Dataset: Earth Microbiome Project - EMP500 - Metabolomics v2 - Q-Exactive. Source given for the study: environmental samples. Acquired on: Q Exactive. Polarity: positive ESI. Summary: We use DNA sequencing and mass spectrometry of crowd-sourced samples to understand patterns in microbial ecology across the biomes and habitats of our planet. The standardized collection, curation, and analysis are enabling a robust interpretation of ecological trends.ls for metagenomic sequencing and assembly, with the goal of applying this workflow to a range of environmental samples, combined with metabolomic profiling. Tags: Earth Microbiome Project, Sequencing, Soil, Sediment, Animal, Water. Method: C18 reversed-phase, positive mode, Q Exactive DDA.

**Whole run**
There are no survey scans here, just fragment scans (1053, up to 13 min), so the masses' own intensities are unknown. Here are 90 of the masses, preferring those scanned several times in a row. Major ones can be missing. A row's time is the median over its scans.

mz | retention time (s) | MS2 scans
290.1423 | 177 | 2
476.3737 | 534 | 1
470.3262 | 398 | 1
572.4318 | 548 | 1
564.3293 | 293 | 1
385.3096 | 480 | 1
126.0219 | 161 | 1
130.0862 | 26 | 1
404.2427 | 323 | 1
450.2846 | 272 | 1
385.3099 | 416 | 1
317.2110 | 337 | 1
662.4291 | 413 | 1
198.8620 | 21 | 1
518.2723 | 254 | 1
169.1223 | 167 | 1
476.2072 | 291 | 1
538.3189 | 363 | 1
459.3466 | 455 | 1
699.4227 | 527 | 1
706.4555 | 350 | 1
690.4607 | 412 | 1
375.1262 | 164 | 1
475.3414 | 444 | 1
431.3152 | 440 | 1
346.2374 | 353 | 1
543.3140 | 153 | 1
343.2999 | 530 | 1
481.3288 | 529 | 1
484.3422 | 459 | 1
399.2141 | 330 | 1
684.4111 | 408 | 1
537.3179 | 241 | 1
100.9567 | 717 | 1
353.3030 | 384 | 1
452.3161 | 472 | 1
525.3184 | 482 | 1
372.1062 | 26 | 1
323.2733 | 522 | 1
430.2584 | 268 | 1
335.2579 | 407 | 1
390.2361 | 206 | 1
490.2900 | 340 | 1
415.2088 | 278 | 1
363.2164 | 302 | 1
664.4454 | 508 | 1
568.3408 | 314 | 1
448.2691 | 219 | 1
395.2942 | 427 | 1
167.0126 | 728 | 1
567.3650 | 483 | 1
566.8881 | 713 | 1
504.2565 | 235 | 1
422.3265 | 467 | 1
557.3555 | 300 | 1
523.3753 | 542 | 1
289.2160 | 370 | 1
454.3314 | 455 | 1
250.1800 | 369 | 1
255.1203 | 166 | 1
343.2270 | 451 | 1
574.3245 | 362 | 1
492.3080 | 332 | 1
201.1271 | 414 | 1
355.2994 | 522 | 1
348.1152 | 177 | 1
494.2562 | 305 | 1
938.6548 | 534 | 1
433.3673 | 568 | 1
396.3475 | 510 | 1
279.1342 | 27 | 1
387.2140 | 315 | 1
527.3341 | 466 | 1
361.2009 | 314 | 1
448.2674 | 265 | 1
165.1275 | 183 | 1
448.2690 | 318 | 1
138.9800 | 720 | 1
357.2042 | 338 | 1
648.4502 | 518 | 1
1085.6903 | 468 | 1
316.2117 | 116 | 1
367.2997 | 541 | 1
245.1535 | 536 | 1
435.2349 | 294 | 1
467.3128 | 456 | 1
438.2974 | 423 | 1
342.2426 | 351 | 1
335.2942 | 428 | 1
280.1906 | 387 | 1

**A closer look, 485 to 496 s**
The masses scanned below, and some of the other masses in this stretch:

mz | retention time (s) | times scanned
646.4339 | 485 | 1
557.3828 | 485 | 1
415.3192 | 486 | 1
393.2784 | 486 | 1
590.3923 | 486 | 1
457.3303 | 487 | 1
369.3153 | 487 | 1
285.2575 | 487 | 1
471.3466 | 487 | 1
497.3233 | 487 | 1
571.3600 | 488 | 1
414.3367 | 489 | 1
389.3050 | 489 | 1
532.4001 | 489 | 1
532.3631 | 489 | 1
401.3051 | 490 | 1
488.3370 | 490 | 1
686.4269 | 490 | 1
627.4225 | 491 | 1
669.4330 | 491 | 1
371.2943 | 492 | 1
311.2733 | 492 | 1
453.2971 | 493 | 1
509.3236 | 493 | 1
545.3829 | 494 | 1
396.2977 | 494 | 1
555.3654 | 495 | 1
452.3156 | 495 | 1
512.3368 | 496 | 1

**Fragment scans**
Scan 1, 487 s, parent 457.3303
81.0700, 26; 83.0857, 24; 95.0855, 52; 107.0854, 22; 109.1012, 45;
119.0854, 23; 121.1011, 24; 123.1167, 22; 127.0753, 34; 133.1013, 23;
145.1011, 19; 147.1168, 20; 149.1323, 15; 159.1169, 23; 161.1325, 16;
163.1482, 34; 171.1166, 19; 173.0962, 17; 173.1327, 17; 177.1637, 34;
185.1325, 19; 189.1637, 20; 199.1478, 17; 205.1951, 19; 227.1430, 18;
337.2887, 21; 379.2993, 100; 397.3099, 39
Ion formula C29H45O4+; adduct and structure open. Confidence 0.98. Likely class: Prenol lipids.
Assigned peaks: m/z 81.0700 C6H9+ | m/z 83.0857 C6H11+ | m/z 95.0855 C7H11+ | m/z 107.0854 C8H11+ | m/z 109.1012 C8H13+ | m/z 119.0854 C9H11+ | m/z 127.0753 C7H11O2+ | m/z 145.1011 C11H13+ | m/z 147.1168 C11H15+ | m/z 149.1323 C11H17+ | m/z 159.1169 C12H15+ | m/z 161.1325 C12H17+ | m/z 163.1482 C12H19+ | m/z 171.1166 C13H15+ | m/z 173.0962 C12H13O+ | m/z 173.1327 C13H17+ | m/z 177.1637 C13H21+ | m/z 185.1325 C14H17+ | m/z 189.1637 C14H21+ | m/z 199.1478 C15H19+ | m/z 205.1951 C15H25+ | m/z 227.1430 C16H19O+ | m/z 337.2887 C25H37+ (loss of C4H8O4) | m/z 379.2993 C27H39O+ (loss of C2H6O3) | m/z 397.3099 C27H41O2+ (loss of C2H4O2)

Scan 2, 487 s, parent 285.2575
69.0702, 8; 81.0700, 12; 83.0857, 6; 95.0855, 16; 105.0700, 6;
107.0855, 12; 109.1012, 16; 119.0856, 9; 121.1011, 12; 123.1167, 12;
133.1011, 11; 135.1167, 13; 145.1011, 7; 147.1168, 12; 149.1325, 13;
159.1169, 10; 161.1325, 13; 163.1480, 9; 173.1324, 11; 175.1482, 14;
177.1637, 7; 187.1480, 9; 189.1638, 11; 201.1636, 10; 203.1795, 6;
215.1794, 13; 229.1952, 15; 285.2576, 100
Ion formula C21H33+; adduct and structure open. Confidence 1.00.
Assigned peaks: m/z 69.0702 C5H9+ | m/z 81.0700 C6H9+ | m/z 83.0857 C6H11+ | m/z 95.0855 C7H11+ (loss of C14H22) | m/z 105.0700 C8H9+ (loss of C13H24) | m/z 107.0855 C8H11+ (loss of C13H22) | m/z 109.1012 C8H13+ (loss of C13H20) | m/z 119.0856 C9H11+ (loss of C12H22) | m/z 145.1011 C11H13+ (loss of C10H20) | m/z 147.1168 C11H15+ (loss of C10H18) | m/z 149.1325 C11H17+ (loss of C10H16) | m/z 159.1169 C12H15+ (loss of C9H18) | m/z 161.1325 C12H17+ (loss of C9H16) | m/z 163.1480 C12H19+ (loss of C9H14) | m/z 173.1324 C13H17+ (loss of C8H16) | m/z 175.1482 C13H19+ (loss of C8H14) | m/z 177.1637 C13H21+ (loss of C8H12) | m/z 187.1480 C14H19+ (loss of C7H14) | m/z 189.1638 C14H21+ (loss of C7H12) | m/z 201.1636 C15H21+ (loss of C6H12) | m/z 203.1795 C15H23+ (loss of C6H10) | m/z 215.1794 C16H23+ (loss of C5H10) | m/z 229.1952 C17H25+ (loss of C4H8) | m/z 285.2576 C21H33+ precursor

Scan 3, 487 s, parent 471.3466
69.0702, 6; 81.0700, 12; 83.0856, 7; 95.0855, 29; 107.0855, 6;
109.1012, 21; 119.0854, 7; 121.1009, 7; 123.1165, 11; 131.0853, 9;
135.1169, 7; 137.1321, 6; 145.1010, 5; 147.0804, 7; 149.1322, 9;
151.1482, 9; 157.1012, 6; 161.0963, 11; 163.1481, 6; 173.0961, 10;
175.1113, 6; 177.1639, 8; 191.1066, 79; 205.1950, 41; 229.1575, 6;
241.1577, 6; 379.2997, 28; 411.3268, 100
Ion formula C30H47O4+; adduct and structure open. Confidence 1.00.
Assigned peaks: m/z 69.0702 C5H9+ | m/z 81.0700 C6H9+ | m/z 83.0856 C6H11+ | m/z 95.0855 C7H11+ | m/z 107.0855 C8H11+ | m/z 109.1012 C8H13+ | m/z 119.0854 C9H11+ | m/z 131.0853 C10H11+ | m/z 137.1321 C10H17+ | m/z 145.1010 C11H13+ | m/z 147.0804 C10H11O+ | m/z 149.1322 C11H17+ | m/z 151.1482 C11H19+ | m/z 157.1012 C12H13+ | m/z 161.0963 C11H13O+ | m/z 163.1481 C12H19+ | m/z 173.0961 C12H13O+ | m/z 175.1113 C12H15O+ | m/z 177.1639 C13H21+ | m/z 191.1066 C12H15O2+ | m/z 205.1950 C15H25+ | m/z 241.1577 C17H21O+ | m/z 379.2997 C27H39O+ (loss of C3H8O3) | m/z 411.3268 C28H43O2+ (loss of C2H4O2)

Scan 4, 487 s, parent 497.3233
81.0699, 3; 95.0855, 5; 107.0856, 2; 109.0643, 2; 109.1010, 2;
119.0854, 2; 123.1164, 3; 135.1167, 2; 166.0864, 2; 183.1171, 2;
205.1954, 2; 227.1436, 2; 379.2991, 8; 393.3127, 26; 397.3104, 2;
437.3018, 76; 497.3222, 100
Ion C29H46NaO5+, likely [M+Na]+ of C29H46O5; structure open. Confidence 0.95.
Assigned peaks: m/z 95.0855 C7H11+ | m/z 379.2991 C27H39O+ | m/z 393.3127 C26H42NaO+ (loss of C3H4O4) | m/z 437.3018 C27H42NaO3+ (loss of C2H4O2) | m/z 497.3222 C29H46NaO5+ precursor

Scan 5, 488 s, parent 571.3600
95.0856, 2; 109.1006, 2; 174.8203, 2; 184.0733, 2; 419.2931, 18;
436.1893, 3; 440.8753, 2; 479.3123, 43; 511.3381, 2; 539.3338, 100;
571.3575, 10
Ion C32H52NaO7+, likely [M+Na]+ of C32H52O7; structure open. Confidence 0.94.
Assigned peaks: m/z 479.3123 C29H44NaO4+ (loss of C3H8O3) | m/z 539.3338 C31H48NaO6+ (loss of CH4O) | m/z 571.3575 C32H52NaO7+ precursor

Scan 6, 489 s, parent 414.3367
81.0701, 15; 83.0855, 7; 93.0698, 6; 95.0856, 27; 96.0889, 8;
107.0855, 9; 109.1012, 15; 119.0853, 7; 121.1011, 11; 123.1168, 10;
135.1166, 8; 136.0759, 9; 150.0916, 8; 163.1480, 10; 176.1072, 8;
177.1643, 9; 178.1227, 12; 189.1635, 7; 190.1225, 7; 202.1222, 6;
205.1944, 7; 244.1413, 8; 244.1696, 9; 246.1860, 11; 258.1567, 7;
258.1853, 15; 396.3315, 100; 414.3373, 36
Tentative composition C27H44NO2+. Confidence 0.61.
Assigned peaks: m/z 81.0701 C6H9+ | m/z 83.0855 C6H11+ | m/z 93.0698 C7H9+ | m/z 95.0856 C7H11+ | m/z 107.0855 C8H11+ | m/z 109.1012 C8H13+ | m/z 119.0853 C9H11+ | m/z 136.0759 C8H10NO+ | m/z 150.0916 C9H12NO+ | m/z 163.1480 C12H19+ | m/z 176.1072 C11H14NO+ | m/z 177.1643 C13H21+ | m/z 178.1227 C11H16NO+ | m/z 189.1635 C14H21+ | m/z 190.1225 C12H16NO+ | m/z 202.1222 C13H16NO+ | m/z 205.1944 C15H25+ | m/z 244.1696 C16H22NO+ (loss of C11H22O) | m/z 246.1860 C16H24NO+ (loss of C11H20O) | m/z 258.1853 C17H24NO+ (loss of C10H20O) | m/z 414.3373 C27H44NO2+ precursor

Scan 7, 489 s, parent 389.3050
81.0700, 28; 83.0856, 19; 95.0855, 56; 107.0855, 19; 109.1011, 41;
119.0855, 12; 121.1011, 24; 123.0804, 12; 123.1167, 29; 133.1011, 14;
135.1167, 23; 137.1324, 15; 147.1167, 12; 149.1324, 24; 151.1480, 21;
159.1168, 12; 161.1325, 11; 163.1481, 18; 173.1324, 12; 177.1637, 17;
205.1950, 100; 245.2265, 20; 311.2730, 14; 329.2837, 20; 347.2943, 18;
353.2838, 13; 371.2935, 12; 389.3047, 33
Level 3: related to the [M+H]+ ion of Alpha-Boswellic acid, CC1(C)CCC2(C)CCC3(C)C(=CCC4C5(C)CCC(O)C(C)(C(=O)O)C5CCC43C)C2C1, with -C5H8 (-68.0626 Da). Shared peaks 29, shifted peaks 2. Formula C25H40O3, [M+H]+. The link is tentative.
Assigned peaks: m/z 81.0700 C6H9+ | m/z 83.0856 C6H11+ | m/z 95.0855 C7H11+ | m/z 107.0855 C8H11+ | m/z 109.1011 C8H13+ | m/z 119.0855 C9H11+ | m/z 137.1324 C10H17+ | m/z 147.1167 C11H15+ | m/z 149.1324 C11H17+ | m/z 151.1480 C11H19+ | m/z 159.1168 C12H15+ | m/z 161.1325 C12H17+ | m/z 163.1481 C12H19+ | m/z 177.1637 C13H21+ | m/z 205.1950 C15H25+ (loss of C10H16O3) | m/z 371.2935 C25H39O2+ (loss of H2O) | m/z 389.3047 C25H41O3+ precursor

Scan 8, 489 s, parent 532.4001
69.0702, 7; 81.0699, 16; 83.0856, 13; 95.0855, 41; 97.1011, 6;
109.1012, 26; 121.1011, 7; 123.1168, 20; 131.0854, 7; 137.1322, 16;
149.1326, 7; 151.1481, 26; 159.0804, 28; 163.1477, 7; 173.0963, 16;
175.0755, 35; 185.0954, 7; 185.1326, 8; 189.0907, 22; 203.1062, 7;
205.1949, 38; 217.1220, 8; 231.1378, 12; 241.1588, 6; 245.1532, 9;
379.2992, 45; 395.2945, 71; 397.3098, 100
Tentative composition C32H54NO5+. A better scan would help confirm this. Confidence 0.81.
Candidates for C32H50O5 [M+NH4]+, with the chance of each: Alisol B 23-acetate, CC(=O)OC(CC(C)C1=C2CC(O)C3C4(C)CCC(=O)C(C)(C)C4CCC3(C)C2(C)CC1)C1OC1(C)C 0.16 | not listed 0.84
Assigned peaks: m/z 69.0702 C5H9+ | m/z 81.0699 C6H9+ | m/z 83.0856 C6H11+ | m/z 95.0855 C7H11+ | m/z 97.1011 C7H13+ | m/z 109.1012 C8H13+ | m/z 131.0854 C10H11+ | m/z 137.1322 C10H17+ | m/z 149.1326 C11H17+ | m/z 151.1481 C11H19+ | m/z 159.0804 C11H11O+ | m/z 163.1477 C12H19+ | m/z 173.0963 C12H13O+ | m/z 175.0755 C11H11O2+ | m/z 185.0954 C13H13O+ | m/z 185.1326 C14H17+ | m/z 189.0907 C12H13O2+ | m/z 203.1062 C13H15O2+ | m/z 205.1949 C15H25+ | m/z 217.1220 C14H17O2+ | m/z 231.1378 C15H19O2+ | m/z 241.1588 C17H21O+ | m/z 245.1532 C16H21O2+ | m/z 397.3098 C27H41O2+ (loss of C5H13NO3)

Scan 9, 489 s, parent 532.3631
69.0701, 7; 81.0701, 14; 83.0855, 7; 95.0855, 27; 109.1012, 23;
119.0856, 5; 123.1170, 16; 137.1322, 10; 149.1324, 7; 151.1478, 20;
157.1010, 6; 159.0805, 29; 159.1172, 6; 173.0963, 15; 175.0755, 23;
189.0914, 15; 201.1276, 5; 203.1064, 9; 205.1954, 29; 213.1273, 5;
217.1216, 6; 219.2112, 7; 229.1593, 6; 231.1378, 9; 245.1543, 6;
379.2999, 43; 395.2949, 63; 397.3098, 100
Ion formula C31H50NO6+; adduct and structure open. Confidence 1.00.
Assigned peaks: m/z 69.0701 C5H9+ | m/z 81.0701 C6H9+ | m/z 83.0855 C6H11+ | m/z 95.0855 C7H11+ | m/z 109.1012 C8H13+ | m/z 119.0856 C9H11+ | m/z 137.1322 C10H17+ | m/z 149.1324 C11H17+ | m/z 151.1478 C11H19+ | m/z 157.1010 C12H13+ | m/z 159.0805 C11H11O+ | m/z 159.1172 C12H15+ | m/z 173.0963 C12H13O+ | m/z 175.0755 C11H11O2+ | m/z 189.0914 C12H13O2+ | m/z 201.1276 C14H17O+ | m/z 203.1064 C13H15O2+ | m/z 205.1954 C15H25+ | m/z 213.1273 C15H17O+ | m/z 217.1216 C14H17O2+ | m/z 219.2112 C16H27+ | m/z 229.1593 C16H21O+ | m/z 231.1378 C15H19O2+ | m/z 245.1543 C16H21O2+ | m/z 379.2999 C27H39O+ (loss of C4H11NO5) | m/z 395.2949 C27H39O2+ (loss of C4H11NO4) | m/z 397.3098 C27H41O2+ (loss of C4H9NO4)

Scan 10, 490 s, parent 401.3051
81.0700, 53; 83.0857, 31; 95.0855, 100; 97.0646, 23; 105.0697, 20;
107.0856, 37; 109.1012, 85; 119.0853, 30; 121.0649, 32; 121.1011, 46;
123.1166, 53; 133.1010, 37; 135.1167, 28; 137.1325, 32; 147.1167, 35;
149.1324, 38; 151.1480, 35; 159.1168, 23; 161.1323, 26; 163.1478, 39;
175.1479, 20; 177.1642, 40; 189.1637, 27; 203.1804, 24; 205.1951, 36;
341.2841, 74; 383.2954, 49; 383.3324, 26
Ion formula C26H41O3+; adduct and structure open. Confidence 1.00.
Assigned peaks: m/z 81.0700 C6H9+ | m/z 83.0857 C6H11+ | m/z 95.0855 C7H11+ | m/z 97.0646 C6H9O+ | m/z 105.0697 C8H9+ | m/z 107.0856 C8H11+ | m/z 109.1012 C8H13+ | m/z 119.0853 C9H11+ | m/z 121.0649 C8H9O+ | m/z 137.1325 C10H17+ | m/z 147.1167 C11H15+ | m/z 149.1324 C11H17+ | m/z 151.1480 C11H19+ | m/z 159.1168 C12H15+ | m/z 161.1323 C12H17+ | m/z 163.1478 C12H19+ | m/z 175.1479 C13H19+ | m/z 177.1642 C13H21+ | m/z 189.1637 C14H21+ | m/z 205.1951 C15H25+ (loss of C11H16O3) | m/z 341.2841 C24H37O+ (loss of C2H4O2) | m/z 383.2954 C26H39O2+ (loss of H2O)

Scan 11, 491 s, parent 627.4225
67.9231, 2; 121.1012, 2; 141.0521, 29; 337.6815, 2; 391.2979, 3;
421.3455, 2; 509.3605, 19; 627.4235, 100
Ion C36H60NaO7+, likely [M+Na]+ of C36H60O7; structure open. Confidence 0.98. Likely class: Prenol lipids.
Assigned peaks: m/z 141.0521 C5H10NaO3+ | m/z 391.2979 C26H40NaO+ | m/z 421.3455 C30H45O+ | m/z 509.3605 C31H50NaO4+ (loss of C5H10O3) | m/z 627.4235 C36H60NaO7+ precursor

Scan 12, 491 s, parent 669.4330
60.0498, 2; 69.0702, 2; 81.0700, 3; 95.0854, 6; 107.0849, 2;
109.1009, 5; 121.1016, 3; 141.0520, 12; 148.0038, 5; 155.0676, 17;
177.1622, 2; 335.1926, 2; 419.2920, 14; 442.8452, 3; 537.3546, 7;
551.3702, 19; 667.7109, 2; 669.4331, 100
Tentative composition C38H62NaO8+. Confidence 0.60.
Assigned peaks: m/z 69.0702 C5H9+ | m/z 81.0700 C6H9+ | m/z 95.0854 C7H11+ | m/z 107.0849 C8H11+ | m/z 109.1009 C8H13+ | m/z 141.0520 C5H10NaO3+ | m/z 155.0676 C6H12NaO3+ | m/z 419.2920 C27H40NaO2+ | m/z 537.3546 C32H50NaO5+ (loss of C6H12O3) | m/z 551.3702 C33H52NaO5+ (loss of C5H10O3) | m/z 669.4331 C38H62NaO8+ precursor

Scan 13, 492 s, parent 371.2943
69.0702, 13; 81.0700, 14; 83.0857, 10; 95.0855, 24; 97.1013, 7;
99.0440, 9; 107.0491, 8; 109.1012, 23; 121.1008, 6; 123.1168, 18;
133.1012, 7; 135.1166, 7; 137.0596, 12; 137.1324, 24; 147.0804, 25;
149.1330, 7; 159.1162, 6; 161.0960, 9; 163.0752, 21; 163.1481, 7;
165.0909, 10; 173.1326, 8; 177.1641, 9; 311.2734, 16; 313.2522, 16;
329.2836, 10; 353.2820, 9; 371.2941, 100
Appears at about the same time as scan 7, and together they fit one molecule, C25H40O3, as [M+H]+ there and [M+H-H2O]+ here. So this ion is probably C25H39O2+.
Assigned peaks: m/z 69.0702 C5H9+ | m/z 81.0700 C6H9+ | m/z 83.0857 C6H11+ | m/z 95.0855 C7H11+ | m/z 97.1013 C7H13+ | m/z 99.0440 C5H7O2+ | m/z 107.0491 C7H7O+ | m/z 109.1012 C8H13+ | m/z 137.0596 C8H9O2+ | m/z 137.1324 C10H17+ | m/z 147.0804 C10H11O+ | m/z 149.1330 C11H17+ | m/z 159.1162 C12H15+ | m/z 161.0960 C11H13O+ | m/z 163.0752 C10H11O2+ | m/z 163.1481 C12H19+ | m/z 165.0909 C10H13O2+ | m/z 173.1326 C13H17+ (loss of C12H22O2) | m/z 177.1641 C13H21+ (loss of C12H18O2) | m/z 311.2734 C23H35+ (loss of C2H4O2) | m/z 313.2522 C22H33O+ (loss of C3H6O) | m/z 329.2836 C23H37O+ (loss of C2H2O) | m/z 371.2941 C25H39O2+ precursor

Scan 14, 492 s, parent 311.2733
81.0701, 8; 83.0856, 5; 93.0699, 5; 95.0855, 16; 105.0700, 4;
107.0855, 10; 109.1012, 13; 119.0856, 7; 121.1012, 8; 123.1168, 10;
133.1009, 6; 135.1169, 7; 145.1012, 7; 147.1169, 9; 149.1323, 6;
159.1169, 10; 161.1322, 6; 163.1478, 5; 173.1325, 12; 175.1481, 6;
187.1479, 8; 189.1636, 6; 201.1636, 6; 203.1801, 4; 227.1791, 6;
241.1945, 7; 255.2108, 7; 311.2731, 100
Tentative composition C23H35+. A better scan would help confirm this. Confidence 0.76.
Assigned peaks: m/z 81.0701 C6H9+ | m/z 83.0856 C6H11+ | m/z 93.0699 C7H9+ | m/z 95.0855 C7H11+ | m/z 105.0700 C8H9+ | m/z 107.0855 C8H11+ | m/z 109.1012 C8H13+ | m/z 119.0856 C9H11+ (loss of C14H24) | m/z 145.1012 C11H13+ (loss of C12H22) | m/z 147.1169 C11H15+ (loss of C12H20) | m/z 149.1323 C11H17+ (loss of C12H18) | m/z 159.1169 C12H15+ (loss of C11H20) | m/z 161.1322 C12H17+ (loss of C11H18) | m/z 163.1478 C12H19+ (loss of C11H16) | m/z 173.1325 C13H17+ (loss of C10H18) | m/z 175.1481 C13H19+ (loss of C10H16) | m/z 187.1479 C14H19+ (loss of C9H16) | m/z 189.1636 C14H21+ (loss of C9H14) | m/z 201.1636 C15H21+ (loss of C8H14) | m/z 203.1801 C15H23+ (loss of C8H12) | m/z 227.1791 C17H23+ (loss of C6H12) | m/z 241.1945 C18H25+ (loss of C5H10) | m/z 255.2108 C19H27+ (loss of C4H8) | m/z 311.2731 C23H35+ precursor

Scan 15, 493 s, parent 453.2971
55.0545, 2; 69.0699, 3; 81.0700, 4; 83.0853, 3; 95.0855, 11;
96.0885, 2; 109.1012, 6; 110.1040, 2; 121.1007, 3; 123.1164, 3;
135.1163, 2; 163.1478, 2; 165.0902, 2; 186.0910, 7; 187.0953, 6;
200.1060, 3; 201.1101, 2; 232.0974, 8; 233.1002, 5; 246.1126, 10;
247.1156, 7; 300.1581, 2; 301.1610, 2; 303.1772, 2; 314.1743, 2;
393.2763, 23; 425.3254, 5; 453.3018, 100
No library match. Formula: undetermined. Losses from the precursor: C2H4O2 to 393.2763. Low-mass fragments fit 163.1478 C12H19+, 109.1012 C8H13+, 95.0855 C7H11+, 83.0853 C6H11+, 81.0700 C6H9+, 69.0699 C5H9+, 55.0545 C4H7+.

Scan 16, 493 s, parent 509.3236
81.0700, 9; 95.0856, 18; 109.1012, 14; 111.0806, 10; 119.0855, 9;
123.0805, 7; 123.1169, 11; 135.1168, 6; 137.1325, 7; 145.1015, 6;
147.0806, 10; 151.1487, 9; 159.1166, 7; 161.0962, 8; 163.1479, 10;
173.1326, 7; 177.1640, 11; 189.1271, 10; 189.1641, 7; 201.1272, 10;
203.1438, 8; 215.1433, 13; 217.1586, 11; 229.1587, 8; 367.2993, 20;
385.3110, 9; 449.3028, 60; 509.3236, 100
Ion C30H46NaO5+, likely [M+Na]+ of C30H46O5; structure open. Confidence 0.98.
Assigned peaks: m/z 81.0700 C6H9+ | m/z 95.0856 C7H11+ | m/z 109.1012 C8H13+ | m/z 111.0806 C7H11O+ | m/z 119.0855 C9H11+ | m/z 123.0805 C8H11O+ | m/z 137.1325 C10H17+ | m/z 145.1015 C11H13+ | m/z 147.0806 C10H11O+ | m/z 151.1487 C11H19+ | m/z 159.1166 C12H15+ | m/z 161.0962 C11H13O+ | m/z 163.1479 C12H19+ | m/z 173.1326 C13H17+ | m/z 177.1640 C13H21+ | m/z 189.1271 C13H17O+ | m/z 189.1641 C14H21+ | m/z 201.1272 C14H17O+ | m/z 203.1438 C14H19O+ | m/z 215.1433 C15H19O+ | m/z 217.1586 C15H21O+ | m/z 229.1587 C16H21O+ | m/z 367.2993 C26H39O+ (loss of C4H7NaO4) | m/z 385.3110 C26H41O2+ (loss of C4H5NaO3) | m/z 449.3028 C28H42NaO3+ (loss of C2H4O2) | m/z 509.3236 C30H46NaO5+ precursor

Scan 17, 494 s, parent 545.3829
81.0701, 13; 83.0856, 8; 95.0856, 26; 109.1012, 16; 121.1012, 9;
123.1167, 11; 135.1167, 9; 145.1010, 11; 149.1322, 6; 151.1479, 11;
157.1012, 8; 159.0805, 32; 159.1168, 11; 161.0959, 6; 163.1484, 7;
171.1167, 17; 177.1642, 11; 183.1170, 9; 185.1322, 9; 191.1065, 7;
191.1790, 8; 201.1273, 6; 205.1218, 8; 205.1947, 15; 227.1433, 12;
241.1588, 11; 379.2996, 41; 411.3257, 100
Tentative composition C33H53O6+. Confidence 0.87.
Assigned peaks: m/z 81.0701 C6H9+ | m/z 83.0856 C6H11+ | m/z 95.0856 C7H11+ | m/z 109.1012 C8H13+ | m/z 145.1010 C11H13+ | m/z 149.1322 C11H17+ | m/z 151.1479 C11H19+ | m/z 157.1012 C12H13+ | m/z 159.0805 C11H11O+ | m/z 159.1168 C12H15+ | m/z 161.0959 C11H13O+ | m/z 163.1484 C12H19+ | m/z 171.1167 C13H15+ | m/z 177.1642 C13H21+ | m/z 183.1170 C14H15+ | m/z 185.1322 C14H17+ | m/z 191.1065 C12H15O2+ | m/z 191.1790 C14H23+ | m/z 201.1273 C14H17O+ | m/z 205.1218 C13H17O2+ | m/z 205.1947 C15H25+ | m/z 227.1433 C16H19O+ | m/z 241.1588 C17H21O+ | m/z 379.2996 C27H39O+ (loss of C6H14O5) | m/z 411.3257 C28H43O2+ (loss of C5H10O4)

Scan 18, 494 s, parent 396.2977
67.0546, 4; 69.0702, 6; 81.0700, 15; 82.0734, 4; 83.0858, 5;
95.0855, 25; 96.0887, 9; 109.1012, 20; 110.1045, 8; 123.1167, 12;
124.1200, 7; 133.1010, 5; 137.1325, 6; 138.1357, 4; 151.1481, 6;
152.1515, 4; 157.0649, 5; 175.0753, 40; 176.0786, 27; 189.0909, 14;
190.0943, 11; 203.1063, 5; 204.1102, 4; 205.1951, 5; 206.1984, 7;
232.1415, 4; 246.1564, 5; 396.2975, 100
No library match. Formula: undetermined. Low-mass fragments fit 151.1481 C11H19+, 137.1325 C10H17+, 109.1012 C8H13+, 95.0855 C7H11+, 83.0858 C6H11+, 81.0700 C6H9+, 69.0702 C5H9+, 67.0546 C5H7+.

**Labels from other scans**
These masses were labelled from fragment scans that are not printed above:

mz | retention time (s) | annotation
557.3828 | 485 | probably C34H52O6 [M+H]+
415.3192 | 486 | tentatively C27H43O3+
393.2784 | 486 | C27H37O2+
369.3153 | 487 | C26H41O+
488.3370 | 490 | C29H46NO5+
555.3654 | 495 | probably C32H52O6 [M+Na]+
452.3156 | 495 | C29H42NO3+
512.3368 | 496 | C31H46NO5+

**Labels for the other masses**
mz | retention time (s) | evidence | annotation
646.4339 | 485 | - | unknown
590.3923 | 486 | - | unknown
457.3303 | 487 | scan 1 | C29H45O4+
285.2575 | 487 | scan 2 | C21H33+
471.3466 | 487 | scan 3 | C30H47O4+
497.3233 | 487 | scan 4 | probably C29H46O5 [M+Na]+
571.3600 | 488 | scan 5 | probably C32H52O7 [M+Na]+
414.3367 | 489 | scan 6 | tentatively C27H44NO2+
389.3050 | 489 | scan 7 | probably C25H40O3 [M+H]+
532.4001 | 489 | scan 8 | tentatively C32H54NO5+
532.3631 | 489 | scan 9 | C31H50NO6+
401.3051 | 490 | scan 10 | C26H41O3+
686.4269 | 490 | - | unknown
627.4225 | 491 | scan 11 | probably C36H60O7 [M+Na]+
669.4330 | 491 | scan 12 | tentatively C38H62NaO8+
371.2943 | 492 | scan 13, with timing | probably [M+H-H2O]+ of the molecule that gives 389.3050 (C25H40O3)
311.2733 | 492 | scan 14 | tentatively C23H35+
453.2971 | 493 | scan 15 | unknown
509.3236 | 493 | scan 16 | probably C30H46O5 [M+Na]+
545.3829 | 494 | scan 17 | tentatively C33H53O6+
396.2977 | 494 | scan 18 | unknown

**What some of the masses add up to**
- At 489 s, 2 masses probably come from one molecule, C25H40O3: 389.3050 [M+H]+ and 371.2943 [M+H-H2O]+.